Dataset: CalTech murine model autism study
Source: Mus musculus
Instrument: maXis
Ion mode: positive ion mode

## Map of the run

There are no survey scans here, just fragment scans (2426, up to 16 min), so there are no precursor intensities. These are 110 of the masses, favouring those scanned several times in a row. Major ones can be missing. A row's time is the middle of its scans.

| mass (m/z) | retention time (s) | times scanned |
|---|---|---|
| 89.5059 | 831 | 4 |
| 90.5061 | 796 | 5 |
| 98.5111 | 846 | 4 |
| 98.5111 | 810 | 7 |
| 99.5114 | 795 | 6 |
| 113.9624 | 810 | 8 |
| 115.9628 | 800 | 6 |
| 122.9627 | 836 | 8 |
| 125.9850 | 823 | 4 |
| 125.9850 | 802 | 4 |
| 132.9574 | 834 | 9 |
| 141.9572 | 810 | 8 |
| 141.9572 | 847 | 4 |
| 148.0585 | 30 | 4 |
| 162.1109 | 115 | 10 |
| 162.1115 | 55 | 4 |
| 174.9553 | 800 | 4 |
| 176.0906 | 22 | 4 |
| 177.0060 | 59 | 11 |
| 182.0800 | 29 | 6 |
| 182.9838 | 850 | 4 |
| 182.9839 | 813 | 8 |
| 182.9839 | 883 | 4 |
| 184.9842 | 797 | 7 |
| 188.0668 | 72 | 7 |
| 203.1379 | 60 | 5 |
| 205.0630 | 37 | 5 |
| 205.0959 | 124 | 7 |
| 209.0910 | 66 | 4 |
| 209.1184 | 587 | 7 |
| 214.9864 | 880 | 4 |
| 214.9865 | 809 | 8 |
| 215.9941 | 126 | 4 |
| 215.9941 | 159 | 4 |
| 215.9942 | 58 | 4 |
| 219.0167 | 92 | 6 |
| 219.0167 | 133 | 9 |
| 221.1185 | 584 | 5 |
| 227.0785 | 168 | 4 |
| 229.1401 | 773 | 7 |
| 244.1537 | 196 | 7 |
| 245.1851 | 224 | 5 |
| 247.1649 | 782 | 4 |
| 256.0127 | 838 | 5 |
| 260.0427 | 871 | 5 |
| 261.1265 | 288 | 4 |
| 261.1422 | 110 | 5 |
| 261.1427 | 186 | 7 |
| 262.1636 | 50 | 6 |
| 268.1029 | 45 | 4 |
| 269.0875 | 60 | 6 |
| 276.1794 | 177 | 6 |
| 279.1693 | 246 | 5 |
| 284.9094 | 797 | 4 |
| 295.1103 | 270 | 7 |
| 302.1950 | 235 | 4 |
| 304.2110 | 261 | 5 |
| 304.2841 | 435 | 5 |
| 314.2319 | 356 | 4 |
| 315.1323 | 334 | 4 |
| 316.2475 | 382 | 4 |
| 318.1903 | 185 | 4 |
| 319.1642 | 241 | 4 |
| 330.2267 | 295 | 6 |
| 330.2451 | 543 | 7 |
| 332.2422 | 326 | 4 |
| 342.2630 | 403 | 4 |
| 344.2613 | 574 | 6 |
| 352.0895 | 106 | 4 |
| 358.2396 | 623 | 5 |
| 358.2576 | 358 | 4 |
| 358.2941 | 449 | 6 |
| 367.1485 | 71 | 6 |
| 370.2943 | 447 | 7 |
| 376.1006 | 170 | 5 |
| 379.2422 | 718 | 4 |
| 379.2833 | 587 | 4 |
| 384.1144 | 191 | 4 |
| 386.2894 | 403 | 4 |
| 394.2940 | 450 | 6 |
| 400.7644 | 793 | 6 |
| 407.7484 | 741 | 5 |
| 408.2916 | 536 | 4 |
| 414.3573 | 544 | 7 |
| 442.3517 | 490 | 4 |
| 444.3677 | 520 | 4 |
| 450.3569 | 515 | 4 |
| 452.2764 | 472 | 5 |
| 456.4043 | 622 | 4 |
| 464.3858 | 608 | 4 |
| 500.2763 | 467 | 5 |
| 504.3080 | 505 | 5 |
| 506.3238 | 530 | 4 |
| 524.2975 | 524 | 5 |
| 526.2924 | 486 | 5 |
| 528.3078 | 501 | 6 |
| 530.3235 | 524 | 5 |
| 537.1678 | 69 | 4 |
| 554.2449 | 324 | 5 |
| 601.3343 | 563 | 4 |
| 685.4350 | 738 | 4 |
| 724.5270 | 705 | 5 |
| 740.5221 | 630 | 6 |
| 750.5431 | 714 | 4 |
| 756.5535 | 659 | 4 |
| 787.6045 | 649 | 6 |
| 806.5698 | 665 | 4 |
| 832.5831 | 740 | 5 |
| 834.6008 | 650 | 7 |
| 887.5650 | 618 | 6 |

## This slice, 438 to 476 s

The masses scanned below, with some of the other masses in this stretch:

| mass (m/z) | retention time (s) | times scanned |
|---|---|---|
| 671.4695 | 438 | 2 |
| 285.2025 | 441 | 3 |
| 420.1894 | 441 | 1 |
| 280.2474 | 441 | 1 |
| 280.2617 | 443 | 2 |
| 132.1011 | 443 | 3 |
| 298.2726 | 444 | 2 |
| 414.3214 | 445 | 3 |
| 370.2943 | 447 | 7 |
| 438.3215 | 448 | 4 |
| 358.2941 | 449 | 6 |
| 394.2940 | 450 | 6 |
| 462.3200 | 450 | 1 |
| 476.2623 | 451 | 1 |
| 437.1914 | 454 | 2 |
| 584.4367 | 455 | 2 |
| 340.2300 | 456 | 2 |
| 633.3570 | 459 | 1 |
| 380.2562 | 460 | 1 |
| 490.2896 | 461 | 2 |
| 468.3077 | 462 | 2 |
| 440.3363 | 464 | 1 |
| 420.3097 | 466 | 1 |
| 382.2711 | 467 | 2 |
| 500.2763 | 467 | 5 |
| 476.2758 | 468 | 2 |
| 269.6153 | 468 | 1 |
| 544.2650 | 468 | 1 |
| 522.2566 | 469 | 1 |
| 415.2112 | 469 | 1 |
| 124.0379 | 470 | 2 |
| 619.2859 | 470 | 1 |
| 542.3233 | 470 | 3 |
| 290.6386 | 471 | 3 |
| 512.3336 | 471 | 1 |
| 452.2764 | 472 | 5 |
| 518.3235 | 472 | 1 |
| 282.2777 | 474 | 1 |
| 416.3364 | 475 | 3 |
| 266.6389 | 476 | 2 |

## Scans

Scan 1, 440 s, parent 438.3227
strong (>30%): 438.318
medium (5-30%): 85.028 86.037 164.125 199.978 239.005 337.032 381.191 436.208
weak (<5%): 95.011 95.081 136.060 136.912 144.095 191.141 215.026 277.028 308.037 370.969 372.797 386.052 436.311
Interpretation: Ion formula probably C25H44NO5+. A better scan would help confirm this.

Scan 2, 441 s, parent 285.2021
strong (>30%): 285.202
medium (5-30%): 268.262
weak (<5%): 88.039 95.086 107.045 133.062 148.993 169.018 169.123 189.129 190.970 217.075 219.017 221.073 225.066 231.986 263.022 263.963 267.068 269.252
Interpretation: Low-mass fragments fit 95.086 C7H11+.

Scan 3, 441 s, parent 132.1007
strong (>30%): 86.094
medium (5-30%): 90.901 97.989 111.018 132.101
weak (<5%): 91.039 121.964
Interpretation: Ion formula probably C6H14NO2+. A better scan would help confirm this.

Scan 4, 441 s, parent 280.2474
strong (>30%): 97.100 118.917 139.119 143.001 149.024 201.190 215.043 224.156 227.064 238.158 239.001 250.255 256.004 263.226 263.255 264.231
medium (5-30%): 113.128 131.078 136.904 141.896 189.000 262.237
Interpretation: Mass differences fit H2O to 262.237.

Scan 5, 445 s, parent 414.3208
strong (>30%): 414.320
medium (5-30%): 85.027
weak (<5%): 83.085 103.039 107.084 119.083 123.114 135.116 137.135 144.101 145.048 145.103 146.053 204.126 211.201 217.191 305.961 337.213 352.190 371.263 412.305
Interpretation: Fragments are those of a acylcarnitine. Mass fits CAR 16:1;O, C23H43NO5, as [M+H]+. The places of the oxygens and of any double bond are not determined.
Annotated peaks:
- m/z 414.320 precursor
- m/z 145.048 C6H9O4+
- m/z 144.101 C7H14NO2+
- m/z 135.116 C10H15+
- m/z 107.084 C8H11+
- m/z 103.039 C4H7O3+
- m/z 85.027 C4H5O2+
- m/z 83.085 C6H11+

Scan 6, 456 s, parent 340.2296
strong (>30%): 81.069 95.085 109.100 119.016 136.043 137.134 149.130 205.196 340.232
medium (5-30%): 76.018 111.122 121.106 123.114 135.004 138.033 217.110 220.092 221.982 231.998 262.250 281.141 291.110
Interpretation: Ion formula probably C19H34NO2S+.

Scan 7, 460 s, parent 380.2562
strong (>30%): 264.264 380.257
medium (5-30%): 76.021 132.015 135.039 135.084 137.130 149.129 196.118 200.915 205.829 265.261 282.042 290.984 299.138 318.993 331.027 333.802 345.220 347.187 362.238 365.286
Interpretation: Ion formula probably C18H39NO5P+.

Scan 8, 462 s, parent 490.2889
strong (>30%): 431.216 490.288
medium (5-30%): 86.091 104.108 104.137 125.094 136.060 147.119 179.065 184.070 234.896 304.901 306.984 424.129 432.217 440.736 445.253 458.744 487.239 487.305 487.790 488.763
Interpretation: Likely the lipid LPC 14:0 (C22H46NO7P, [M+Na]+).

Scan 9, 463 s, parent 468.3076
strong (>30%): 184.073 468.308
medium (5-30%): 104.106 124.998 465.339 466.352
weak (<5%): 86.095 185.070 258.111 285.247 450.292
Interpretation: Comes out with scan 8, and the two masses fit one molecule, C22H46NO7P, as [M+Na]+ there and [M+H]+ here. Lipid: LPC 14:0 (C22H46NO7P, [M+H]+).
Annotated peaks:
- m/z 468.308 precursor
- m/z 450.292 C22H45NO6P+ (H2O lost)
- m/z 124.998 C2H6O4P+
- m/z 104.106 C5H14NO+
- m/z 86.095 C5H12N+

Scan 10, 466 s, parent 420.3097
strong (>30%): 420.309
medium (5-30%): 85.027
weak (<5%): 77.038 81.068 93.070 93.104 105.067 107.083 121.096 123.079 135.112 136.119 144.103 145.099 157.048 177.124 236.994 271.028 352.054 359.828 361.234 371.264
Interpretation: Ion formula C25H42NO4+; adduct and structure open. Estimated probability 0.97. Likely class: Fatty Acyls.
Annotated peaks:
- m/z 420.309 precursor
- m/z 361.234 C22H33O4+ (C3H9N lost)
- m/z 157.048 C7H9O4+
- m/z 123.079 C8H11O+
- m/z 93.070 C7H9+
- m/z 85.027 C4H5O2+
- m/z 81.068 C6H9+
- m/z 77.038 C6H5+

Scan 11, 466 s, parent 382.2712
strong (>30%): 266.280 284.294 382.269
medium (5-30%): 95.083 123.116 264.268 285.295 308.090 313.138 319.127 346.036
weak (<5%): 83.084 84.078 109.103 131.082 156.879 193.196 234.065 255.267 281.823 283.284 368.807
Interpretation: A weak lead: SPBP 18:0;O2, C18H40NO5P, [M+H]+.

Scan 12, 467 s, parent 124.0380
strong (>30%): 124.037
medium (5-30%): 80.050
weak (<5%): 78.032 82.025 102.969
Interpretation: Likely formula C6H5NO2 ([M+H]+, ion C6H6NO2+). A better scan would help confirm this. Estimated probability 0.78.
Structure candidates, most likely first:
- nicotinic acid, O=C(O)c1cccnc1 as [M+H]+ 42%
- Isonicotinic acid, O=C(O)c1ccncc1 as [M+H]+ 6%
- pyridin-1-ium-1-carboxylic acid, O=C(O)[n+]1ccccc1 as [M]+ 3%
- not listed 49%
Annotated peaks:
- m/z 124.037 precursor
- m/z 80.050 C5H6N+ (CO2 lost)

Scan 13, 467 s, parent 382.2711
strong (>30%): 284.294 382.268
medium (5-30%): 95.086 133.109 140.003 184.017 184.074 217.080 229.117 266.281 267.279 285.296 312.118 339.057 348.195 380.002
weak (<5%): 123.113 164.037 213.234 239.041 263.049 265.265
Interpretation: A weak lead: SPBP 18:0;O2, C18H40NO5P, [M+H]+.

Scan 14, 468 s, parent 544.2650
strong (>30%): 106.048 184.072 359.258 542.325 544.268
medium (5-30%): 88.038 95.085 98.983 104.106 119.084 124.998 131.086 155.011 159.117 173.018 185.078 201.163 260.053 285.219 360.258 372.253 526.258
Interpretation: Ion formula probably C26H43NO9P+. Estimated probability 0.78. Likely class: Glycerophospholipids.
Annotated peaks:
- m/z 544.268 precursor
- m/z 372.253 C23H34NO3+
- m/z 359.258 C23H35O3+
- m/z 285.219 C20H29O+
- m/z 201.163 C15H21+
- m/z 184.072 C5H15NO4P+
- m/z 159.117 C12H15+
- m/z 131.086 C10H11+
- m/z 119.084 C9H11+
- m/z 104.106 C5H14NO+
- m/z 98.983 H4O4P+
- m/z 95.085 C7H11+
- m/z 88.038 C3H6NO2+

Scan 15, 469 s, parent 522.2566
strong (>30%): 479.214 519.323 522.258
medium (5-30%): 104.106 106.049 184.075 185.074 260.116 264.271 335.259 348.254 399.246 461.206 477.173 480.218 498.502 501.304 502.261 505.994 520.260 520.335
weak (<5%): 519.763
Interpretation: A weak lead: LPE 20:5, C25H42NO7P, [M+Na]+. Another ion of the same compound would help confirm this. Estimated probability 0.51.
Annotated peaks:
- m/z 522.258 precursor
- m/z 479.214 C23H37NaO7P+ (C2H5N lost)
- m/z 461.206 C23H35NaO6P+ (C2H7NO lost)
- m/z 335.259 C24H33N+•
- m/z 184.075 C12H10NO+
- m/z 106.049 C3H8NO3+
- m/z 104.106 C5H14NO+

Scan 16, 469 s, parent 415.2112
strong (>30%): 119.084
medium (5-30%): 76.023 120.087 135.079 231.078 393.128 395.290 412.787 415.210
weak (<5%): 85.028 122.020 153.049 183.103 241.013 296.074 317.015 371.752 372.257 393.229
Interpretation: Likely formula C24H30O6 ([M+H]+, ion C24H31O6+). Estimated probability 0.82.
Annotated peaks:
- m/z 415.210 precursor
- m/z 135.079 C9H11O+
- m/z 119.084 C9H11+
- m/z 85.028 C4H5O2+

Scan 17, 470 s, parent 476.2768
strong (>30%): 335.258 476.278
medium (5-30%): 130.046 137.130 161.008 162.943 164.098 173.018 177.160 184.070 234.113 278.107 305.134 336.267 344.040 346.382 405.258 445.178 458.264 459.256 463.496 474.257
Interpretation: Ion formula C23H43NO7P+; adduct and structure open. A better scan would help confirm this.

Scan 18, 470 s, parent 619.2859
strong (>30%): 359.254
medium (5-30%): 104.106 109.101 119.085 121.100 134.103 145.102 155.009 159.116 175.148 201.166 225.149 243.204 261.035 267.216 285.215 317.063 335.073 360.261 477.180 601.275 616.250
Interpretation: Likely the lipid LPI 20:5 (C29H47O12P, [M+H]+). Estimated probability 0.75.
Annotated peaks:
- m/z 601.275 C29H46O11P+ (H2O lost)
- m/z 359.254 C23H35O3+
- m/z 261.035 C6H14O9P+
- m/z 175.148 C13H19+
- m/z 159.116 C12H15+
- m/z 155.009 C3H8O5P+
- m/z 121.100 C9H13+
- m/z 119.085 C9H11+
- m/z 109.101 C8H13+

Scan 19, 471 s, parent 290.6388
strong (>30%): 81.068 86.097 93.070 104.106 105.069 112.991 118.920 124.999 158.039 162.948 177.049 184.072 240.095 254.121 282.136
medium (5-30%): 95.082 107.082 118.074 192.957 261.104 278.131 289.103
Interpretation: Low-mass fragments fit 86.097 C5H12N+.

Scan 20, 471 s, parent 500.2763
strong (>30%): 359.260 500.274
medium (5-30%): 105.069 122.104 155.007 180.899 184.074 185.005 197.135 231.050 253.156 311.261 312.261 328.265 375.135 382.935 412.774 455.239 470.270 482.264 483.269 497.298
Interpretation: Comes out with scan 15, and together they fit one molecule, C25H42NO7P, as [M+Na]+ there and [M+H]+ here. The ion is then C25H43NO7P+.

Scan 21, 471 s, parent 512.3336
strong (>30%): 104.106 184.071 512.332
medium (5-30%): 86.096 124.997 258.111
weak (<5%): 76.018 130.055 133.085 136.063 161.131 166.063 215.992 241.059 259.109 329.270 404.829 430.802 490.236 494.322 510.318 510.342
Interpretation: Ion formula C24H51NO8P+; adduct and structure open. Estimated probability 0.99. Likely class: Glycerophospholipids.
Annotated peaks:
- m/z 512.332 precursor
- m/z 494.322 C24H49NO7P+ (H2O lost)
- m/z 166.063 C5H13NO3P+
- m/z 161.131 C12H17+
- m/z 133.085 C6H13O3+
- m/z 104.106 C5H14NO+
- m/z 86.096 C5H12N+

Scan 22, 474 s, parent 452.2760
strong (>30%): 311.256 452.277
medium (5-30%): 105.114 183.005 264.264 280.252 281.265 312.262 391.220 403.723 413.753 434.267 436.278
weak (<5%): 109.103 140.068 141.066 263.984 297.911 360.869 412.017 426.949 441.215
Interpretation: Ion formula C21H43NO7P+; adduct and structure open. Estimated probability 0.94. Likely class: Glycerophospholipids.
Annotated peaks:
- m/z 452.277 precursor
- m/z 391.220 C19H36O6P+ (C2H7NO lost)
- m/z 311.256 C19H35O3+
- m/z 183.005 C4H8O6P+
- m/z 141.066 C4H14O3P+

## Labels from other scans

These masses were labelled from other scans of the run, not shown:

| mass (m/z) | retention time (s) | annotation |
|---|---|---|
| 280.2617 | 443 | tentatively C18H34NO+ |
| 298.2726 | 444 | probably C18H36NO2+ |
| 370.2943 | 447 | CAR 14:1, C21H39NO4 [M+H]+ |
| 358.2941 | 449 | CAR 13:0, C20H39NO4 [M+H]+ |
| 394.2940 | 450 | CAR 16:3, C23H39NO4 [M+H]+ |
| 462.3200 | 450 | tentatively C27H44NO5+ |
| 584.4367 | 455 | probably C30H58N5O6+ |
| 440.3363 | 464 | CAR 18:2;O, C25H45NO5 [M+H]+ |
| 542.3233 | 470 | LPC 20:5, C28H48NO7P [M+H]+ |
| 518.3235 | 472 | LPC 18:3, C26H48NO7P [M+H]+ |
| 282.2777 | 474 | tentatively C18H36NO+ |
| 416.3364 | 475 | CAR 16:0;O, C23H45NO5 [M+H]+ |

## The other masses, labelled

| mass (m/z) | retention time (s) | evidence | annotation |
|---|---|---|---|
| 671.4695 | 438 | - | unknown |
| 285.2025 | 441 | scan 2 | unknown |
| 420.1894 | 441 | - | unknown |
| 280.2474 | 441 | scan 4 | unknown |
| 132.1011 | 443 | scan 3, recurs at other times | tentatively C6H14NO2+ (perhaps background, or a peak's tail) |
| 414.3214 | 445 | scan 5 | CAR 16:1;O, C23H43NO5 [M+H]+ |
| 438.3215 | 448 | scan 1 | tentatively C25H44NO5+ |
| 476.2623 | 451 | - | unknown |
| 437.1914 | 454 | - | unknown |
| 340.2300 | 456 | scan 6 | tentatively C19H34NO2S+ |
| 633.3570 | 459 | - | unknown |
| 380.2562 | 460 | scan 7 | tentatively C18H39NO5P+ |
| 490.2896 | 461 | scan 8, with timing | probably [M+Na]+ of the molecule that gives 468.3077 (LPC 14:0) |
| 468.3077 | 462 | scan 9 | LPC 14:0, C22H46NO7P [M+H]+ |
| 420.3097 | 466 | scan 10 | C25H42NO4+ |
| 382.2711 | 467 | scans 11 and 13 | tentatively SPBP 18:0;O2, C18H40NO5P [M+H]+ |
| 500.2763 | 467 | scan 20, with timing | probably [M+H]+ of the molecule that gives 522.2566 (tentatively LPE 20:5) |
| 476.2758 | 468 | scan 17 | probably C23H43NO7P+ |
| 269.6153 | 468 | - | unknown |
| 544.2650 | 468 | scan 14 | tentatively C26H43NO9P+ |
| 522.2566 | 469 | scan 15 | tentatively LPE 20:5, C25H42NO7P [M+Na]+ |
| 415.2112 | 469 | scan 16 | probably C24H30O6 [M+H]+ |
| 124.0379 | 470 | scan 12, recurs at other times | probably C6H5NO2 [M+H]+ (perhaps background, or a peak's tail) |
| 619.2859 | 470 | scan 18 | likely LPI 20:5, C29H47O12P [M+H]+ |
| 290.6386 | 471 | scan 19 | unknown |
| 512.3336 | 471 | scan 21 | C24H51NO8P+ |
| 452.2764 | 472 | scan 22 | C21H43NO7P+ |
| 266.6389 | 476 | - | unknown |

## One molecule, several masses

- At 462 s, 2 masses probably come from one molecule, LPC 14:0 (C22H46NO7P): 468.3077 [M+H]+ and 490.2896 [M+Na]+.
- At 469 s, 2 masses probably come from one molecule, tentatively LPE 20:5 (C25H42NO7P): 522.2566 [M+Na]+ and 500.2763 [M+H]+.